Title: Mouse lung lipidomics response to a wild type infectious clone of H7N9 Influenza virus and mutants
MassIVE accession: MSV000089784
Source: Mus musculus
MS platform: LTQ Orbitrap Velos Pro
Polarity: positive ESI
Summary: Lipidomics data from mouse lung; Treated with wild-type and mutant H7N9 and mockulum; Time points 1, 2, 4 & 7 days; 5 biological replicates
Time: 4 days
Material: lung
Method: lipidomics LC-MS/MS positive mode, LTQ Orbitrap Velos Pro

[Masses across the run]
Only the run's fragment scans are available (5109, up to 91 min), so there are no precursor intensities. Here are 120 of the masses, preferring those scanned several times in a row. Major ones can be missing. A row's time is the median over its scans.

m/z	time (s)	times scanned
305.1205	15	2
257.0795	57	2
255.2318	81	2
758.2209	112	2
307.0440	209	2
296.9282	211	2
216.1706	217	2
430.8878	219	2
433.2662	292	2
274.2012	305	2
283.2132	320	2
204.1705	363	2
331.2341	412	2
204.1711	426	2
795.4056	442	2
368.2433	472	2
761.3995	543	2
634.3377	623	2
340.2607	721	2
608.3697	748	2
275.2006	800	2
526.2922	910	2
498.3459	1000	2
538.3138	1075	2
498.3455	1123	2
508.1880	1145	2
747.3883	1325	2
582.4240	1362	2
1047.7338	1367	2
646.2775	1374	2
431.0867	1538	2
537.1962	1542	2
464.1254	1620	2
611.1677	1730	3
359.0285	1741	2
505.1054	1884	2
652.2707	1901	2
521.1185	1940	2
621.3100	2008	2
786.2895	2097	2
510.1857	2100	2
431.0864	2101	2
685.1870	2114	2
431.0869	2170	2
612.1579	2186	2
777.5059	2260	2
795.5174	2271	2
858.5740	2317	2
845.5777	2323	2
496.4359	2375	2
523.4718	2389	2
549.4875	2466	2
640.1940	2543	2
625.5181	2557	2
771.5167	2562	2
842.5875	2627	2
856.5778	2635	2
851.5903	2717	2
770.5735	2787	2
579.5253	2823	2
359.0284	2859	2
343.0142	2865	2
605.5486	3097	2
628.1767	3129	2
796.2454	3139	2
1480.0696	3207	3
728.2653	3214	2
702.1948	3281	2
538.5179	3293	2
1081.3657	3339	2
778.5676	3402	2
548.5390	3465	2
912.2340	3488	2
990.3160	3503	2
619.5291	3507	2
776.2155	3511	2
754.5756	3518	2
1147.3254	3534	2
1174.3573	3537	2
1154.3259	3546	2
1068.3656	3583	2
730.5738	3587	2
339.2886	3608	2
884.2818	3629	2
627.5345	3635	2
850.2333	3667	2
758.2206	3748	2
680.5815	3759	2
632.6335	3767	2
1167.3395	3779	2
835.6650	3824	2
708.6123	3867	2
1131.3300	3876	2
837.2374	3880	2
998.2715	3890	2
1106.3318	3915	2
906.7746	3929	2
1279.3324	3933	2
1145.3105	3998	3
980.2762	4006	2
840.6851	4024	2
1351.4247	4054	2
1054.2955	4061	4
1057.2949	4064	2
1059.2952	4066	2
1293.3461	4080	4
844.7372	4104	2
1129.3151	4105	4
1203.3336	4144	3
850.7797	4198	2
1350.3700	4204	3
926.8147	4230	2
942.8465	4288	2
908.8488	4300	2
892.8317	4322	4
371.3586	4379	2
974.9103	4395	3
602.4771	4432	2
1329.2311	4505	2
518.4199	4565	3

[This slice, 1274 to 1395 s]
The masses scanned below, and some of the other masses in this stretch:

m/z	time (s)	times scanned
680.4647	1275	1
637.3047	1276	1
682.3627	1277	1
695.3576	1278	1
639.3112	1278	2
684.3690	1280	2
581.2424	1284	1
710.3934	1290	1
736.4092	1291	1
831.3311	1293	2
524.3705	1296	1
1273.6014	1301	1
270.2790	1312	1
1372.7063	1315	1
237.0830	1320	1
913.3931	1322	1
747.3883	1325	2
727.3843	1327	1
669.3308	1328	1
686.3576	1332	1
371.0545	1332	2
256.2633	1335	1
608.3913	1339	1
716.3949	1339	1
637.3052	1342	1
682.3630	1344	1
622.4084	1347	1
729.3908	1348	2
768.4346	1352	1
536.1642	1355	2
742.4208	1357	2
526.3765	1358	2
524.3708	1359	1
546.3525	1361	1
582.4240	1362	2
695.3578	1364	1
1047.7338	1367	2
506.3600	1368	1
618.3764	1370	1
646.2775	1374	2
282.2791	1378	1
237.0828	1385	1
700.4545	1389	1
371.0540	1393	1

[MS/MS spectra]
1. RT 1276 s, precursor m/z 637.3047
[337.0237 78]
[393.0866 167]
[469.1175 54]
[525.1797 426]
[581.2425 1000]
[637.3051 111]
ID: Neutral losses: C4H8 to 581.2425. Tentatively CC(C)(C)c1ccc(OP2(=O)OCC3(CO2)COP(=O)(Oc2ccc(C(C)(C)C)cc2C(C)(C)C)OC3)c(C(C)(C)C)c1 (C33H50O8P2, [M+H]+). This scan alone may not settle the call. Estimated probability 0.60.
Structure candidates for C33H50O8P2 [M+H]+, most likely first:
CC(C)(C)c1ccc(OP2(=O)OCC3(CO2)COP(=O)(Oc2ccc(C(C)(C)C)cc2C(C)(C)C)OC3)c(C(C)(C)C)c1 (0.60)
something else (0.40)

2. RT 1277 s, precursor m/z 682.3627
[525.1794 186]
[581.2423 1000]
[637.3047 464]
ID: Neutral losses: C2H7N to 637.3047. Formula candidates: C44H48N3O4+ 0.13.

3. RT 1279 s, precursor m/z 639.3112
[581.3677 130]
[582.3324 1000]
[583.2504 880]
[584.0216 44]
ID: Neutral losses: C4H8 to 583.2504. Best ion formula, uncertain: C33H51O8P2+. The selected precursor is its M+2 isotope peak.

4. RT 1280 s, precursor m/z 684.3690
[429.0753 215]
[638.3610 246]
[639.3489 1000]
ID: Neutral losses: CH3NO to 639.3489. Best ion formula, uncertain: C29H60NNaO13P+. Estimated probability 0.50.

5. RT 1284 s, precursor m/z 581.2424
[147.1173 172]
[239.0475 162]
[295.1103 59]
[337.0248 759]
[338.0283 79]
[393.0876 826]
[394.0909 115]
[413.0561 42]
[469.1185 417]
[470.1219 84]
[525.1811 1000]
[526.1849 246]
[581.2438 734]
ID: Neutral losses: C4H8 to 525.1811. By mass alone: 147.1173 C11H15+.

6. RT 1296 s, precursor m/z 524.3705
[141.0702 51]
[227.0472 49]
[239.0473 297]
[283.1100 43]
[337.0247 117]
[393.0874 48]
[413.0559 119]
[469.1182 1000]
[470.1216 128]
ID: Fragment formulas: 283.1100 C14H20O4P+, 227.0472 C10H12O4P+, 141.0702 C11H9+. The ion is C26H55NO7P+. Much of the strong signal is not assigned to this ion.

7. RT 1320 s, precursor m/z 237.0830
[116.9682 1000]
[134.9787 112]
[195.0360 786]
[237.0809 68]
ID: Likely inorganic or metal-containing ion. Estimated probability 0.93.

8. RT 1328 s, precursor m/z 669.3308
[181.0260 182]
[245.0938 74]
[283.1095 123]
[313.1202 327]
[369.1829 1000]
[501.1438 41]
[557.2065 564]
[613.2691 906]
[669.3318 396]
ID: Neutral losses: C4H8 to 613.2691. Formula candidates: C34H55O9P2+ 0.19; C41H46N2NaO5+ 0.12.

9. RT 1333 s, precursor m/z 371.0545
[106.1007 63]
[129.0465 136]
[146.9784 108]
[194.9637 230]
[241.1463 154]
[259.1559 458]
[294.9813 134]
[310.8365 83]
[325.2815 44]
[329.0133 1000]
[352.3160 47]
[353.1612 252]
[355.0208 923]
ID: Likely metal adduct ion. This scan alone may not settle the call. Estimated probability 0.76.

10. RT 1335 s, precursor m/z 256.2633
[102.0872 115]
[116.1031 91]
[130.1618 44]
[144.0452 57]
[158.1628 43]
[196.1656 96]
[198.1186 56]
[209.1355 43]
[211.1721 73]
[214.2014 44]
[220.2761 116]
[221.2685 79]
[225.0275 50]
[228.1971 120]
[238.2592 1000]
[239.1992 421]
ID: Best ion formula, uncertain: C16H34NO+. Much of the strong signal is not assigned to this ion.

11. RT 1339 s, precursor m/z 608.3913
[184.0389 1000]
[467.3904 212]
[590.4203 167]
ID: Formula candidates: C30H59NO9P+ 0.27.

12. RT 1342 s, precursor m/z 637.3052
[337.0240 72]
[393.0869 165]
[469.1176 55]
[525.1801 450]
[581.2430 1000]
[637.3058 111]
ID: Neutral losses: C4H8 to 581.2430. Formula candidates: C29H49O15+ 0.82. The first would be C29H48O15 as [M+H]+.

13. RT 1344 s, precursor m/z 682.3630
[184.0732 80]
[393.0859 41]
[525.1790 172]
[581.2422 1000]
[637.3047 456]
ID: Neutral losses: C2H7N to 637.3047. Formula candidates: C35H58NO8P2+ 0.24.

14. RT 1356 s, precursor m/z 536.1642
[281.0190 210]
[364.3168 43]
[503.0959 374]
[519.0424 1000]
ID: Likely siloxane background ion. This scan alone may not settle the call. Estimated probability 0.93.

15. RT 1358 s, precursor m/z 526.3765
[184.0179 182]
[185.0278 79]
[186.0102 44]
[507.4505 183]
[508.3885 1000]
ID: Best ion formula, uncertain: C26H55NO7P+. The selected precursor is its M+2 isotope peak.

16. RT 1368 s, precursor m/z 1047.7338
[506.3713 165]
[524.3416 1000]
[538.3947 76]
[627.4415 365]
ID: The ion is C52H109N2O14P2+. This scan alone may not settle the call. Much of the strong signal is not assigned to this ion.

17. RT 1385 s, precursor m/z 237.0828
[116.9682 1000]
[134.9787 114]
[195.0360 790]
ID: Likely inorganic or metal-containing ion. Estimated probability 0.93.

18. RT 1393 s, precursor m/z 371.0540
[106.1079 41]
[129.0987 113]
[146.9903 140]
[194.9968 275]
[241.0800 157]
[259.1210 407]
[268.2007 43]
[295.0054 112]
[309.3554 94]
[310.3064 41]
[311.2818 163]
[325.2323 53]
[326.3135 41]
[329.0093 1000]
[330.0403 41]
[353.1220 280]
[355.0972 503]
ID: Likely metal adduct ion. This scan alone may not settle the call. Estimated probability 0.76.

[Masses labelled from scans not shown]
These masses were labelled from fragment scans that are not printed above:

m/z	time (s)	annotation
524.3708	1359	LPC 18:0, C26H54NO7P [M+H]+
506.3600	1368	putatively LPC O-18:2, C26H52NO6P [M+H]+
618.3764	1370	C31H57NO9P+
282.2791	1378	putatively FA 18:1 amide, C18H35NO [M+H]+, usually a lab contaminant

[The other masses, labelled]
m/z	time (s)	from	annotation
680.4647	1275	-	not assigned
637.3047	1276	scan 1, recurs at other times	tentatively CC(C)(C)c1ccc(OP2(=O)OCC3(CO2)COP(=O)(Oc2ccc(C(C)(C)C)cc2C(C)(C)C)OC3)c(C(C)(C)C)c1, C33H50O8P2 [M+H]+, usually a lab contaminant (perhaps background, or a peak's tail)
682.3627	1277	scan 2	not assigned
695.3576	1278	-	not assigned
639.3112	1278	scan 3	perhaps an isotope peak of C33H51O8P2+
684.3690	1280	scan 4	tentatively C29H60NNaO13P+
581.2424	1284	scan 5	not assigned
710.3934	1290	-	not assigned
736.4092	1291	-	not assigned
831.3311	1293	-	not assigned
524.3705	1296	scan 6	probably C26H55NO7P+ (the spectrum may be mixed)
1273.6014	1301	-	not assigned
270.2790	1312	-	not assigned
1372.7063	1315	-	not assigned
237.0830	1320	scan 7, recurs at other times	probably an inorganic or metal-containing ion (perhaps background, or a peak's tail)
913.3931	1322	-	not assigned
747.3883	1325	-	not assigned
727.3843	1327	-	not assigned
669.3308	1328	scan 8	not assigned
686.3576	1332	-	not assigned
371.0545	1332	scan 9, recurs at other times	probably a metal adduct ion (perhaps background, or a peak's tail)
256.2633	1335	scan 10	tentatively C16H34NO+ (the spectrum may be mixed)
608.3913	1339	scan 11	not assigned
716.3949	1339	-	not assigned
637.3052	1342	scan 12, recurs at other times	not assigned (perhaps background, or a peak's tail)
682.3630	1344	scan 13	not assigned
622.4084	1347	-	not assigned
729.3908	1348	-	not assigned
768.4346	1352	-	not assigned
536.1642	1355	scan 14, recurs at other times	probably a siloxane background ion (perhaps background, or a peak's tail)
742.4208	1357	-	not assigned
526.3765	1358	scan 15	perhaps an isotope peak of C26H55NO7P+
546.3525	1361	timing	probably [M+Na]+ of the molecule that gives 524.3708 (LPC 18:0)
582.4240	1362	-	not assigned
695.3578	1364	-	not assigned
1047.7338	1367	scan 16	probably C52H109N2O14P2+ (the spectrum may be mixed)
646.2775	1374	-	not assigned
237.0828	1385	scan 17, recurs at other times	probably an inorganic or metal-containing ion (perhaps background, or a peak's tail)
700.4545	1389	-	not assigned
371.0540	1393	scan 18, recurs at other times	probably a metal adduct ion (perhaps background, or a peak's tail)

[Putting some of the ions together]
- At 1359 s, 2 masses probably come from one molecule, LPC 18:0 (C26H54NO7P): 524.3708 [M+H]+ and 546.3525 [M+Na]+.